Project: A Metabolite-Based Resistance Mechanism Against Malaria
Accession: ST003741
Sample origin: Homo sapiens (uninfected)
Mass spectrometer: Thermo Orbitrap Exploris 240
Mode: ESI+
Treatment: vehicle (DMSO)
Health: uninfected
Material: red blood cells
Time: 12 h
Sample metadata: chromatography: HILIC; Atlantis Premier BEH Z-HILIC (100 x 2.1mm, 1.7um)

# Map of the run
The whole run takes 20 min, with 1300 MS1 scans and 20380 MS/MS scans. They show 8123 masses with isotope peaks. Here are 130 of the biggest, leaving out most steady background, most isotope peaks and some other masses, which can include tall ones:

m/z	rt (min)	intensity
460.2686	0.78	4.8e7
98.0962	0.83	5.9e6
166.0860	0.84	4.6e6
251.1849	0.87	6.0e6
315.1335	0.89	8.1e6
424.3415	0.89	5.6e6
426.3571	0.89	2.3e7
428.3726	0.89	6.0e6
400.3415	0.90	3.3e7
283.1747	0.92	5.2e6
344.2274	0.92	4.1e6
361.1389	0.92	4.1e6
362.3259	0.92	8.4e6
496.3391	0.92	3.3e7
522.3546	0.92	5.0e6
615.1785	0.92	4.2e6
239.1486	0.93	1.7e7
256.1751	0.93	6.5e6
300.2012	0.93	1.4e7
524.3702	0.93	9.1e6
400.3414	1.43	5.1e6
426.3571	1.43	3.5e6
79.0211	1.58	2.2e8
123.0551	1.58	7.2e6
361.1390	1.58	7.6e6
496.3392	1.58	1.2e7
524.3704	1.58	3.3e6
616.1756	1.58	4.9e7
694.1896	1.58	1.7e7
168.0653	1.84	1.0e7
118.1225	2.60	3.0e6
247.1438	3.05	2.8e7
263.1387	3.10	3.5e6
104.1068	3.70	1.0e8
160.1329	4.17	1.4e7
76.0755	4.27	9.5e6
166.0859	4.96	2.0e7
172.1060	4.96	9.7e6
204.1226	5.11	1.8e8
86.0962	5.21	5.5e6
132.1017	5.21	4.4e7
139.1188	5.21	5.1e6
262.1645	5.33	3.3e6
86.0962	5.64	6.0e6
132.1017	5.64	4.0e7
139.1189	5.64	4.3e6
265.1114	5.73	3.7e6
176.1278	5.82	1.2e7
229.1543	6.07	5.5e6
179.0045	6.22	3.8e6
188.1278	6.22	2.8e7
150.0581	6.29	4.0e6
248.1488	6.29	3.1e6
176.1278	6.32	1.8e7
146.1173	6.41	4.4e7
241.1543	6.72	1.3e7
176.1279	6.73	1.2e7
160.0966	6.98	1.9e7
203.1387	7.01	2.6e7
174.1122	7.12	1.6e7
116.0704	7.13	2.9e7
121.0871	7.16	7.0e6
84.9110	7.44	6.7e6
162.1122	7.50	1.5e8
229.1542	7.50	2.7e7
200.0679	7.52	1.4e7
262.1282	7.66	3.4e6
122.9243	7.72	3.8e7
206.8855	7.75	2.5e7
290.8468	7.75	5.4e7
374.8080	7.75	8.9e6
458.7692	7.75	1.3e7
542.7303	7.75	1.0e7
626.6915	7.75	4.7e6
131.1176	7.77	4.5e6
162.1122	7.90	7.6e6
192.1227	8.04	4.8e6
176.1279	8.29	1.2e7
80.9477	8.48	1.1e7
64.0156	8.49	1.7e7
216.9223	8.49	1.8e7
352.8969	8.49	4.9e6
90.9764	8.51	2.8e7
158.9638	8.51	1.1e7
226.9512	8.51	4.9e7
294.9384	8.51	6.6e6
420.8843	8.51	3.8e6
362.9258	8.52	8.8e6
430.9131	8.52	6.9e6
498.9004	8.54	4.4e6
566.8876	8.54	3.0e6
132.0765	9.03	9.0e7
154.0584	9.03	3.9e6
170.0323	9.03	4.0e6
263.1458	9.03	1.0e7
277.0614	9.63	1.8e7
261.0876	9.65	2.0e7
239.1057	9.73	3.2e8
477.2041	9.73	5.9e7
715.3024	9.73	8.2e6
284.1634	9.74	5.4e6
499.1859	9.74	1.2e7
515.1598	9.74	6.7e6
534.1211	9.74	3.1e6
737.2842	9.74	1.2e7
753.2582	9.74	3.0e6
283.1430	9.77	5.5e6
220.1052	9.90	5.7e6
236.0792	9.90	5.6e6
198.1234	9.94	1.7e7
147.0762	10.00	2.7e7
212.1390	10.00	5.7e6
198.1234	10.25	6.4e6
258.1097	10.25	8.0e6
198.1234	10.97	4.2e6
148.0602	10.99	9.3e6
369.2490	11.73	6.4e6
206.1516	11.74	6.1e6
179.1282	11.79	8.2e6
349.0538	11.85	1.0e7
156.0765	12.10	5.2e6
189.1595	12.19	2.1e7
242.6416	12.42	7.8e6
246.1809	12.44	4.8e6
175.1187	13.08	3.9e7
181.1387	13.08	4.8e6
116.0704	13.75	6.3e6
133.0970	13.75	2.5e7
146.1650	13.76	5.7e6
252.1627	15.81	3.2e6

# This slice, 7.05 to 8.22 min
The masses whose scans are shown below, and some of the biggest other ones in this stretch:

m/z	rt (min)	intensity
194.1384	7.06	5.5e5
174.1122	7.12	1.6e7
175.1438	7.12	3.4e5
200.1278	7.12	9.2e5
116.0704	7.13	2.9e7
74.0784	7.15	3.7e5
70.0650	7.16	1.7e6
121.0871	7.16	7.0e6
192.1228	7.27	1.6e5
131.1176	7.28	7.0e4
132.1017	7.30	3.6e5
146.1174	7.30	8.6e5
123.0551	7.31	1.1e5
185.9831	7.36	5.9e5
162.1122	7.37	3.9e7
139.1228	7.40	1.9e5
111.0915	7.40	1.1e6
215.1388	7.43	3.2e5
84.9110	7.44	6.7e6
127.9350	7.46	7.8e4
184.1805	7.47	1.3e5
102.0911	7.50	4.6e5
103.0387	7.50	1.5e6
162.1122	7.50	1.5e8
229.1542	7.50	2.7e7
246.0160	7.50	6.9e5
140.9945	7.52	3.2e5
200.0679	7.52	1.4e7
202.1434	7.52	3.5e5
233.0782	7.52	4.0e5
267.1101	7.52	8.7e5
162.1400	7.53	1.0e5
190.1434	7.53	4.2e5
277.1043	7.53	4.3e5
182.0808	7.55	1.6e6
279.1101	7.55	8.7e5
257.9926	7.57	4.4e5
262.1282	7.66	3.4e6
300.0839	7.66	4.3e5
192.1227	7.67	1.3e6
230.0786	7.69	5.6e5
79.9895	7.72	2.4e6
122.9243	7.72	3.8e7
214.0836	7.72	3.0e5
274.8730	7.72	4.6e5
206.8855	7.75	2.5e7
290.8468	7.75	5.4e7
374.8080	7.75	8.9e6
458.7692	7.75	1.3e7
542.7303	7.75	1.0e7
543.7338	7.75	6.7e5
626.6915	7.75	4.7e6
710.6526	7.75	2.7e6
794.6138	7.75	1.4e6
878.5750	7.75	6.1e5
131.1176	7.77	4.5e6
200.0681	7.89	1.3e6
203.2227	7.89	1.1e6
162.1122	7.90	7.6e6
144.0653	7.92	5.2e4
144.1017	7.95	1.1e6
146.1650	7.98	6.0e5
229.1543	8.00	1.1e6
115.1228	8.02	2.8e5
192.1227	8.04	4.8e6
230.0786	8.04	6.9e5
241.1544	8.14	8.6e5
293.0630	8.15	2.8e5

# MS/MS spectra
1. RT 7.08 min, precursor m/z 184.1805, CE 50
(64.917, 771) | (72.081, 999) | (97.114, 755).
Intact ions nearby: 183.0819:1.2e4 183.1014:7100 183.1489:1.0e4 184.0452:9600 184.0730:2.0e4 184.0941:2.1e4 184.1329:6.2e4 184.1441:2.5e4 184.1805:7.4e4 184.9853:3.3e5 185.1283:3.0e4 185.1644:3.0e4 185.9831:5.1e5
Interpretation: Ion formula probably C10H22N3+. The spectrum may be mixed.

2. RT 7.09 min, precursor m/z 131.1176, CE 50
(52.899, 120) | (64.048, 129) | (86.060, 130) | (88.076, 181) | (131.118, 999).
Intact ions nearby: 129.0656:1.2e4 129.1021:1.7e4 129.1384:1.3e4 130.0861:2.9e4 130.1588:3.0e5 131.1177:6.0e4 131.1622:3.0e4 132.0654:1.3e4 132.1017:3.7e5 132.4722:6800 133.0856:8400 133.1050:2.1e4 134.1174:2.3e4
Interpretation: Likely formula C6H14N2O ([M+H]+, ion C6H15N2O+). (p = 0.85).
Assigned peaks:
- 86.060 C4H8NO+ (C2H7N lost)
- 88.076 C4H10NO+ (C2H5N lost)
- 131.118 C6H15N2O+ precursor

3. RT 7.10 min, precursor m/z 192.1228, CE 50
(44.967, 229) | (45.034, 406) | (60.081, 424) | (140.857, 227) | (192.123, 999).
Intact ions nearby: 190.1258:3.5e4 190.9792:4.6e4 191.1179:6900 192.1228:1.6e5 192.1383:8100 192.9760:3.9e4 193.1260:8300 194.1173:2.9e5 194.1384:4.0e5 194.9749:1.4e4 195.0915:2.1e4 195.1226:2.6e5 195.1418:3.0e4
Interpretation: Likely formula C8H17NO4 ([M+H]+, ion C8H18NO4+). (p = 0.76).
Assigned peaks:
- 45.034 C2H5O+ (C6H13NO3 lost)
- 60.081 C3H10N+ (C5H8O4 lost)
- 192.123 C8H18NO4+ precursor

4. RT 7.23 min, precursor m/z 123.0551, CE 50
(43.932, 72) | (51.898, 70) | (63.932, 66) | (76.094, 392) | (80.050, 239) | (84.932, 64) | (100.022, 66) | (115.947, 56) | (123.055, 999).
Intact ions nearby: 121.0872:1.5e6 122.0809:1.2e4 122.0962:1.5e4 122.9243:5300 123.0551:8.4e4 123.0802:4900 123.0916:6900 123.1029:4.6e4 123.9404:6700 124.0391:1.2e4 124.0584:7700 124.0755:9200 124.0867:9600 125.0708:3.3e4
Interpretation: Ion formula C6H7N2O+; adduct and structure open. A better scan would help confirm this.

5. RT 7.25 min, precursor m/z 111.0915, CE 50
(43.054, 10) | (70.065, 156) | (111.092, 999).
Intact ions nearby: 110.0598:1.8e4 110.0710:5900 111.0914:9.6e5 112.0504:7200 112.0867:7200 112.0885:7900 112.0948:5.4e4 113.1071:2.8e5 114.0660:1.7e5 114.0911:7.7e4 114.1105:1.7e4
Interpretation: Ion formula C6H11N2+; adduct and structure open. A better scan would help confirm this. (p = 0.97).
Assigned peaks:
- 43.054 C3H7+ (C3H4N2 lost)
- 70.065 C4H8N+ (C2H3N lost)
- 111.092 C6H11N2+ precursor

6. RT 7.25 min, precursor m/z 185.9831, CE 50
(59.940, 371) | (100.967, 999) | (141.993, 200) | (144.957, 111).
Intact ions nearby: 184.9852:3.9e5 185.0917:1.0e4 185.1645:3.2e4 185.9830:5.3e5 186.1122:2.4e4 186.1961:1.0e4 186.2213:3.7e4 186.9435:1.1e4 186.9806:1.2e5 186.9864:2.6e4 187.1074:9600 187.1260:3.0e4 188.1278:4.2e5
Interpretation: Likely inorganic or metal-containing ion. (p = 0.80)

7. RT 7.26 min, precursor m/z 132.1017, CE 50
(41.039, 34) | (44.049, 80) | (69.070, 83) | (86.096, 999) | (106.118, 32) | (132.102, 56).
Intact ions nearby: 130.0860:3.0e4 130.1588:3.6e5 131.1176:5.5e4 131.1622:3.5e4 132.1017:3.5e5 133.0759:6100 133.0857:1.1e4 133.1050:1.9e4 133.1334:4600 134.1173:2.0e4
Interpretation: [M+H]+ of C6H13NO2; probably Leucine, CC(C)CC(N)C(=O)O or a near isomer. (p = 0.82).
Assigned peaks:
- 44.049 C2H6N+ (C4H8O2 lost)
- 69.070 C5H9+ (CH5NO2 lost)
- 86.096 C5H12N+ (CH2O2 lost)
- 132.102 C6H14NO2+ precursor

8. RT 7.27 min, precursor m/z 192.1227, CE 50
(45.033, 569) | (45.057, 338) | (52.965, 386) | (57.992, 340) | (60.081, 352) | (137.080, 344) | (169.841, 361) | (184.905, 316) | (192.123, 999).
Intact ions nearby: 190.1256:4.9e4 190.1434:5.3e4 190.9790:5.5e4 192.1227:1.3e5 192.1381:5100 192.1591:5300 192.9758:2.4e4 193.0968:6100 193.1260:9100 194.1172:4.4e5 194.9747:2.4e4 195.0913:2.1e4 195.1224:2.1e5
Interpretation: Likely formula C8H17NO4 ([M+H]+, ion C8H18NO4+). (p = 0.74).
Assigned peaks:
- 45.033 C2H5O+ (C6H13NO3 lost)
- 57.992 CNO2+
- 60.081 C3H10N+ (C5H8O4 lost)
- 137.080 C5H13O4+ (C3H5N lost)
- 192.123 C8H18NO4+ precursor

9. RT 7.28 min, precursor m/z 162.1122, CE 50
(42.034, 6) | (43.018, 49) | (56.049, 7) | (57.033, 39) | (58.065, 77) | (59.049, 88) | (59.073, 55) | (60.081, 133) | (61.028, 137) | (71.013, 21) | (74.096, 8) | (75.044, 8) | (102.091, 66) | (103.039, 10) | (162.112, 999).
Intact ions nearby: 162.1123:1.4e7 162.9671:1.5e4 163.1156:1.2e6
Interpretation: [M]+ of C7H16NO3; best candidate, uncertain: (2-hydroxy-3-methoxy-3-oxopropyl)-trimethylazanium, COC(=O)C(O)C[N+](C)(C)C. (p = 0.56).
Assigned peaks:
- 42.034 C2H4N+ (C5H12O3 lost)
- 43.018 C2H3O+ (C5H13NO2 lost)
- 56.049 C3H6N+ (C4H10O3 lost)
- 57.033 C3H5O+ (C4H11NO2 lost)
- 58.065 C3H8N+ (C4H8O3 lost)
- 59.049 C3H7O+ (C4H9NO2 lost)
- 60.081 C3H10N+ (C4H6O3 lost)
- 61.028 C2H5O2+ (C5H11NO lost)
- 71.013 C3H3O2+
- 74.096 C4H12N+ (C3H4O3 lost)
- 75.044 C3H7O2+ (C4H9NO lost)
- 102.091 C5H12NO+ (C2H4O2 lost)
- 103.039 C4H7O3+ (C3H9N lost)
- 162.112 C7H16NO3+ precursor
Ranked candidates:
- (2-hydroxy-3-methoxy-3-oxopropyl)-trimethylazanium, COC(=O)C(O)C[N+](C)(C)C as [M]+: 56%
- (2-carboxy-2-methoxyethyl)-trimethylazanium, COC(C[N+](C)(C)C)C(=O)[O-] as [M]+: 19%
- Carnitine, C[N+](C)(C)CC(O)CC(=O)O as [M]+: 5%
- none of these: 20%

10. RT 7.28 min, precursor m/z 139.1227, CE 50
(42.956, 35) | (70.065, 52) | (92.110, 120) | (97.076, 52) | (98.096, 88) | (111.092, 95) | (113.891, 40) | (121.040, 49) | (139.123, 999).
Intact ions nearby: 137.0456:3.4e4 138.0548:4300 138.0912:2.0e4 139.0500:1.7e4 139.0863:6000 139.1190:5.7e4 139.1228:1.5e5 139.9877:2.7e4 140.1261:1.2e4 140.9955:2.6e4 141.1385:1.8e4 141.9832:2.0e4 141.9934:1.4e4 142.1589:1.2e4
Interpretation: Ion formula C8H15N2+; adduct and structure open. (p = 0.99).
Assigned peaks:
- 70.065 C4H8N+ (C4H7N lost)
- 97.076 C5H9N2+ (C3H6 lost)
- 98.096 C6H12N+ (C2H3N lost)
- 111.092 C6H11N2+ (C2H4 lost)
- 139.123 C8H15N2+ precursor

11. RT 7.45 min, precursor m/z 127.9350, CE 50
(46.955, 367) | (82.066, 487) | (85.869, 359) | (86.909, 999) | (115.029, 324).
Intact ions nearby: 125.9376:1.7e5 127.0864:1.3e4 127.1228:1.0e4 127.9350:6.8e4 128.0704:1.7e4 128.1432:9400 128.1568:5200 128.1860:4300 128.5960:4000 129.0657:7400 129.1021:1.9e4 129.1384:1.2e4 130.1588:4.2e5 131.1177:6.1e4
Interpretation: Likely inorganic or metal-containing ion. (p = 0.65)

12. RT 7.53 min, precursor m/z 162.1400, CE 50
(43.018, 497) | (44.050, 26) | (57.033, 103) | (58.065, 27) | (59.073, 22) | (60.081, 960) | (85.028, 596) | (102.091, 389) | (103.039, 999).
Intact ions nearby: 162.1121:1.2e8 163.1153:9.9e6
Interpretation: No annotation. The spectrum may be mixed.

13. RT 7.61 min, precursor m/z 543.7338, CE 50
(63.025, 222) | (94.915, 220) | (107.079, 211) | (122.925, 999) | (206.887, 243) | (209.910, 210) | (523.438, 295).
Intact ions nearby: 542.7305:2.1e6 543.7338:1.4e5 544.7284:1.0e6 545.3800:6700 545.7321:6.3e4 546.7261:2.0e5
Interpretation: Likely inorganic or metal-containing ion. (p = 0.65)

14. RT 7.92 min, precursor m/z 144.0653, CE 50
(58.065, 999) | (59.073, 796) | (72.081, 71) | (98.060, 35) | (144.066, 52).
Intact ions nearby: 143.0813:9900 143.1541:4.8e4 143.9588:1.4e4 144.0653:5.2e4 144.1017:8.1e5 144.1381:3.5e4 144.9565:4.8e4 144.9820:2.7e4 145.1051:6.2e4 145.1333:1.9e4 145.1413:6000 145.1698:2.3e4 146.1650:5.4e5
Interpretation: Ion formula C6H10NO3+; adduct and structure open. (p = 0.94).
Assigned peaks:
- 58.065 C3H8N+ (C3H2O3 lost)
- 72.081 C4H10N+ (C2O3 lost)
- 144.066 C6H10NO3+ precursor

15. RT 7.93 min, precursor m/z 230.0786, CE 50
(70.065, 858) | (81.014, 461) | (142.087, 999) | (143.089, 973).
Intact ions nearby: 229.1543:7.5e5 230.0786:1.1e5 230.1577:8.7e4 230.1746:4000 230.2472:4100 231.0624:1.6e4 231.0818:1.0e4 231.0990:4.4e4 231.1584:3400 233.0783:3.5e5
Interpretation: Ion formula C8H17KNO4+; adduct and structure open. Another ion of the same compound would help confirm this. (p = 0.98).
Assigned peaks:
- 70.065 C4H8N+ (C4H9KO4 lost)
- 142.087 C7H12NO2+

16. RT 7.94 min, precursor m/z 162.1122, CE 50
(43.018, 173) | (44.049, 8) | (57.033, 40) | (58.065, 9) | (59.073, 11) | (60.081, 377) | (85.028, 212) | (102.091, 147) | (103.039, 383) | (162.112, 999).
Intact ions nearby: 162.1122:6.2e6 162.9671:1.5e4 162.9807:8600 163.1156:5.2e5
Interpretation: Ion formula C7H16NO3+; adduct and structure open. (p = 1.00).
Assigned peaks:
- 43.018 C2H3O+ (C5H13NO2 lost)
- 57.033 C3H5O+ (C4H11NO2 lost)
- 60.081 C3H10N+ (C4H6O3 lost)
- 85.028 C4H5O2+
- 102.091 C5H12NO+ (C2H4O2 lost)
- 103.039 C4H7O3+ (C3H9N lost)
- 162.112 C7H16NO3+ precursor

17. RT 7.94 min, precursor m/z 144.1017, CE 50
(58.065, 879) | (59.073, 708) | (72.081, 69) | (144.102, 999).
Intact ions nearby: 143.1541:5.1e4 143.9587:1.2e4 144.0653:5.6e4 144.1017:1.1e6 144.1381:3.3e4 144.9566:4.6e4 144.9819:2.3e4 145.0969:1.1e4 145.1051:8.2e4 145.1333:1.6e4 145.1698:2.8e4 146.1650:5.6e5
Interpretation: Ion formula C7H14NO2+; adduct and structure open. (p = 1.00).
Assigned peaks:
- 58.065 C3H8N+ (C4H6O2 lost)
- 72.081 C4H10N+ (C3H4O2 lost)
- 144.102 C7H14NO2+ precursor

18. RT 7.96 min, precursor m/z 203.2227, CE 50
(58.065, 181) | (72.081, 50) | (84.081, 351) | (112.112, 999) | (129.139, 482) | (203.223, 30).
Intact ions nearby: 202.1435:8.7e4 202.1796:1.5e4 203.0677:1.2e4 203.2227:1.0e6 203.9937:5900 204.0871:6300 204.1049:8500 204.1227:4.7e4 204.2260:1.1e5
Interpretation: Level 2: Spermine | C10H26N4 | [M+H]+ | C(CCN)NCCCCNCCCN.
Assigned peaks:
- 58.065 C3H8N+ (C7H19N3 lost)
- 72.081 C4H10N+ (C6H17N3 lost)
- 84.081 C5H10N+
- 129.139 C7H17N2+ from *CCCCNCCCN
- 203.223 C10H27N4+ precursor

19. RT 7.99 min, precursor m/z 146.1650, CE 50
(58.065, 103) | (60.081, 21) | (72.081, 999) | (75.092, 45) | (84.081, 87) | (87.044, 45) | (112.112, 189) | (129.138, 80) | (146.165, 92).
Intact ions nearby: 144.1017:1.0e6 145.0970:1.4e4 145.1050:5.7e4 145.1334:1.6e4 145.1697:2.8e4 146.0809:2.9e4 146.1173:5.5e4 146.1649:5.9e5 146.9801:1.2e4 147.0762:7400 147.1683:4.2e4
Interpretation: Level 2: spermidine | C7H19N3 | [M+H]+ | NCCCCNCCCN.
Assigned peaks:
- 58.065 C3H8N+ (C4H12N2 lost)
- 72.081 C4H10N+ from *CCCCN
- 75.092 C3H11N2+ (C4H9N lost)
- 129.138 C7H17N2+ (NH3 lost)
- 146.165 C7H20N3+ precursor

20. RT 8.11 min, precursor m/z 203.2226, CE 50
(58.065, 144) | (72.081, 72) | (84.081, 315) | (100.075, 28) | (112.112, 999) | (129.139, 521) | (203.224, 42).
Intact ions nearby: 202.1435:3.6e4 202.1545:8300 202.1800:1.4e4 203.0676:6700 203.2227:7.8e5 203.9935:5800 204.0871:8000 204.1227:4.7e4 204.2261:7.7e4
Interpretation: Putatively Spermine (C10H26N4, [M+H]+): NCCCNCCCCNCCCN.
Assigned peaks:
- 58.065 C3H8N+ (C7H19N3 lost)
- 72.081 C4H10N+ (C6H17N3 lost)
- 84.081 C5H10N+
- 129.139 C7H17N2+ from *CCCCNCCCN
- 203.224 C10H27N4+ precursor

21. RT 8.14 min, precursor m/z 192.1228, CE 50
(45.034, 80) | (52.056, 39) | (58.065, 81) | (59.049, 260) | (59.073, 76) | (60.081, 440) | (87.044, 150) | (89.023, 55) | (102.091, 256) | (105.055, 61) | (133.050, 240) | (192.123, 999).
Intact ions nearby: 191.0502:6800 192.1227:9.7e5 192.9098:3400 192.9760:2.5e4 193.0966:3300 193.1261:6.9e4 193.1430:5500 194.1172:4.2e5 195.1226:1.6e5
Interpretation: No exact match. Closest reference: Valine betaine, CC(C)C(C(=O)[O-])[N+](C)(C)C ([M+H]+ 160.1332), shifted by +31.9898 (+O2). Likely C8H17NO4, observed as [M+H]+. Treat the relationship as a lead only.
Assigned peaks:
- 58.065 C3H8N+ (C5H10O4 lost)
- 59.049 C3H7O+ (C5H11NO3 lost)
- 60.081 C3H10N+ (C5H8O4 lost)
- 87.044 C4H7O2+ (C4H11NO2 lost)
- 89.023 C3H5O3+ (C5H13NO lost)
- 133.050 C5H9O4+ (C3H9N lost)
- 192.123 C8H18NO4+ precursor

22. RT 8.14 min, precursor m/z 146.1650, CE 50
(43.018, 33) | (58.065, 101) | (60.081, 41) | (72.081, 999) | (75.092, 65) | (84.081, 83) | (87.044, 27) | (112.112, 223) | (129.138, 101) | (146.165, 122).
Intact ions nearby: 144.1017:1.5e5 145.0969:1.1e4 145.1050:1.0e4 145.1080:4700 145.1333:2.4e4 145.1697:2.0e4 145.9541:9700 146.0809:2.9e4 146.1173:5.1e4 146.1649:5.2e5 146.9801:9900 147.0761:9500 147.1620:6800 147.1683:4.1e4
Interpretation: Level 2: spermidine | C7H19N3 | [M+H]+ | NCCCCNCCCN.
Assigned peaks:
- 58.065 C3H8N+ (C4H12N2 lost)
- 72.081 C4H10N+ from *CCCCN
- 75.092 C3H11N2+ (C4H9N lost)
- 129.138 C7H17N2+ (NH3 lost)
- 146.165 C7H20N3+ precursor

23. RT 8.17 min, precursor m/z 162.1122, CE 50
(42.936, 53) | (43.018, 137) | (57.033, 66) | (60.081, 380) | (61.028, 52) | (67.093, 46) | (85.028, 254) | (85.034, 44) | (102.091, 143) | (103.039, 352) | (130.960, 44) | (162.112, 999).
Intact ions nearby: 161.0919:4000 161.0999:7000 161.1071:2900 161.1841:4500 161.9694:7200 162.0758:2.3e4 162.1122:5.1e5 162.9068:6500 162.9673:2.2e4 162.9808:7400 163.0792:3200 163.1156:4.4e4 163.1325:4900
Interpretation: Ion formula C7H16NO3+; adduct and structure open. (p = 1.00).
Assigned peaks:
- 43.018 C2H3O+ (C5H13NO2 lost)
- 57.033 C3H5O+ (C4H11NO2 lost)
- 60.081 C3H10N+ (C4H6O3 lost)
- 61.028 C2H5O2+ (C5H11NO lost)
- 85.028 C4H5O2+
- 102.091 C5H12NO+ (C2H4O2 lost)
- 103.039 C4H7O3+ (C3H9N lost)
- 162.112 C7H16NO3+ precursor

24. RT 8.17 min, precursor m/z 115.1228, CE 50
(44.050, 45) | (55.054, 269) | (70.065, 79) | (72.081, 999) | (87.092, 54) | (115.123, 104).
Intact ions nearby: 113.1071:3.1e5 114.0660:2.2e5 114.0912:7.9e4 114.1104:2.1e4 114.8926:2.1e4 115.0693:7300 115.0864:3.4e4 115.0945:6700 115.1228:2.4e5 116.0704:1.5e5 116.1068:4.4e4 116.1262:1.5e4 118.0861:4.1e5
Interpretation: Likely formula C6H14N2 ([M+H]+, ion C6H15N2+). (p = 0.74).
Assigned peaks:
- 44.050 C2H6N+ (C4H9N lost)
- 55.054 C4H7+ (C2H8N2 lost)
- 70.065 C4H8N+ (C2H7N lost)
- 72.081 C4H10N+ (C2H5N lost)
- 87.092 C4H11N2+ (C2H4 lost)
- 115.123 C6H15N2+ precursor
Ranked candidates for C6H14N2 [M+H]+:
- 2,4,5-trimethylimidazolidine, CC1NC(C)C(C)N1: 5%
- 2-methyl-1,3-diazepane, CC1NCCCCN1: 4%
- N'-ethenylbutane-1,4-diamine, C=CNCCCCN: 4%
- 2-(aziridin-1-yl)-2-methylpropan-1-amine, CC(C)(CN)N1CC1: 3%
- none of these: 84%

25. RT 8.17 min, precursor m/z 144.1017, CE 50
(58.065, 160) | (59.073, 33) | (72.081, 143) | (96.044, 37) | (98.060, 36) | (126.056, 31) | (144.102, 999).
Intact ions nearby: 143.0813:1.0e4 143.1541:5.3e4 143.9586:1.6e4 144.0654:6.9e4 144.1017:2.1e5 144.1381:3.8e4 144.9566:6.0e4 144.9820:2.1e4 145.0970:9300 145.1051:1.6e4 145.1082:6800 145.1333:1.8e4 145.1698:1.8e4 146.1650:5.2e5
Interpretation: Ion formula C7H14NO2+; adduct and structure open. (p = 1.00).
Assigned peaks:
- 58.065 C3H8N+ (C4H6O2 lost)
- 72.081 C4H10N+ (C3H4O2 lost)
- 96.044 C5H6NO+
- 98.060 C5H8NO+ (C2H6O lost)
- 144.102 C7H14NO2+ precursor

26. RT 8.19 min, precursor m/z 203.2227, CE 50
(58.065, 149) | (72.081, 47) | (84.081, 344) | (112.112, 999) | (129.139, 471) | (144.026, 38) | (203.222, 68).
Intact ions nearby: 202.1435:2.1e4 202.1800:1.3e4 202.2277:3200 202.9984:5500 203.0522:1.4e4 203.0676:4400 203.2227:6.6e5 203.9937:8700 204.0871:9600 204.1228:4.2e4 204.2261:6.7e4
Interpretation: Neutral formula C10H26N4 ([M+H]+); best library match Spermine, SMILES NCCCNCCCCNCCCN.
Assigned peaks:
- 58.065 C3H8N+ (C7H19N3 lost)
- 72.081 C4H10N+ (C6H17N3 lost)
- 84.081 C5H10N+
- 129.139 C7H17N2+ from *CCCCNCCCN
- 203.222 C10H27N4+ precursor

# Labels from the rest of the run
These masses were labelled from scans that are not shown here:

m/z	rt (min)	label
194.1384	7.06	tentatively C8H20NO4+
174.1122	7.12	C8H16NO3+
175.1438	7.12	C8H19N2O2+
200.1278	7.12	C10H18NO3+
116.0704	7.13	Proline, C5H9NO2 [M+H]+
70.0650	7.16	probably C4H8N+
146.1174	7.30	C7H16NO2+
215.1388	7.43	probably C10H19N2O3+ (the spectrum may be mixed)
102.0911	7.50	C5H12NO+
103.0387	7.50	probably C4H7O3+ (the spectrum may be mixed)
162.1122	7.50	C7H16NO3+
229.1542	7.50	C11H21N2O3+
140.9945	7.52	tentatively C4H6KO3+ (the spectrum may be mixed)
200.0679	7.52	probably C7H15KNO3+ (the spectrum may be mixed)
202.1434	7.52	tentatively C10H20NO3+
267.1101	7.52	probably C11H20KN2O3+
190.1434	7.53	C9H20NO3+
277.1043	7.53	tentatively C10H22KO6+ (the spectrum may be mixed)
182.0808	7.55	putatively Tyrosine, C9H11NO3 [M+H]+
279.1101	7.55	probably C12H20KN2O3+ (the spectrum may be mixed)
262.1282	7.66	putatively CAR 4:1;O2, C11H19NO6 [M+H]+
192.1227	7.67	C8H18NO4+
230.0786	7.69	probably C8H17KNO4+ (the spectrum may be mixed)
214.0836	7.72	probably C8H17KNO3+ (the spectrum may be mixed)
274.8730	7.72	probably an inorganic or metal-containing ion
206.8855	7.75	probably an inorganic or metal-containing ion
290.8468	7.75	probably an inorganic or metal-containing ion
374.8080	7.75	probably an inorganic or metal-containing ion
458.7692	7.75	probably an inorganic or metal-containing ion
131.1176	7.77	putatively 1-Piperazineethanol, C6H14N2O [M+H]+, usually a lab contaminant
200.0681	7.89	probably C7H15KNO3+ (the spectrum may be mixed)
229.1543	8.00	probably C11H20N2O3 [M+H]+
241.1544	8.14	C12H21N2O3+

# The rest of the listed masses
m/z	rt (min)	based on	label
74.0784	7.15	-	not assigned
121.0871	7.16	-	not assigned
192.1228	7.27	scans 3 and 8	probably C8H17NO4 [M+H]+
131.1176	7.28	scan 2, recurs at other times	probably C6H14N2O [M+H]+ (perhaps background, or a peak's tail)
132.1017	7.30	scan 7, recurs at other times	likely Leucine or an isomer, C6H13NO2 [M+H]+ (perhaps background, or a peak's tail)
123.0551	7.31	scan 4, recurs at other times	probably C6H7N2O+ (perhaps background, or a peak's tail)
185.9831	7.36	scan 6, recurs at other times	probably an inorganic or metal-containing ion (perhaps background, or a peak's tail)
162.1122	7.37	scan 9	tentatively (2-hydroxy-3-methoxy-3-oxopropyl)-trimethylazanium, C7H16NO3 [M]+
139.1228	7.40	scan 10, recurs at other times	C8H15N2+ (perhaps background, or a peak's tail)
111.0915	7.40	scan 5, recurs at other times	probably C6H11N2+ (perhaps background, or a peak's tail)
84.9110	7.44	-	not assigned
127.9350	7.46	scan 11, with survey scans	probably an isotope peak of 125.9376
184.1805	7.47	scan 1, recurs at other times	tentatively C10H22N3+ (the spectrum may be mixed) (perhaps background, or a peak's tail)
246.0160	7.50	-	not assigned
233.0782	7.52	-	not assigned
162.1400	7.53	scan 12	not assigned
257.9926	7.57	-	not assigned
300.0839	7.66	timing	probably [M+K]+ of the molecule that gives 262.1282 (putatively CAR 4:1;O2)
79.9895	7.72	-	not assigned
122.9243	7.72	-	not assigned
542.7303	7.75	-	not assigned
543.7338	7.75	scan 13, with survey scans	probably an isotope peak of 542.7303
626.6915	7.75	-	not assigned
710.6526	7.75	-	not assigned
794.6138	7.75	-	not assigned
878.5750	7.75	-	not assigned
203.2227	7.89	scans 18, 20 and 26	putatively Spermine, C10H26N4 [M+H]+
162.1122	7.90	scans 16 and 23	C7H16NO3+
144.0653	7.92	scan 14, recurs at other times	C6H10NO3+ (perhaps background, or a peak's tail)
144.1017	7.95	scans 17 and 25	C7H14NO2+
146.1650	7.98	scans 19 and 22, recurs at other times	putatively spermidine, C7H19N3 [M+H]+ (perhaps background, or a peak's tail)
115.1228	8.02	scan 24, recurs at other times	probably C6H14N2 [M+H]+ (perhaps background, or a peak's tail)
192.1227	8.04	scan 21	probably C8H17NO4 [M+H]+
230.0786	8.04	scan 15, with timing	probably [M+K]+ of the molecule that gives 192.1227 (C8H17NO4)
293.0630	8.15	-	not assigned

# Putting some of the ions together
- At 7.66 min, 2 masses probably come from one molecule, putatively CAR 4:1;O2 (C11H19NO6): 262.1282 [M+H]+ and 300.0839 [M+K]+.
- At 8.04 min, 2 masses probably come from one molecule, C8H17NO4: 192.1227 [M+H]+ and 230.0786 [M+K]+.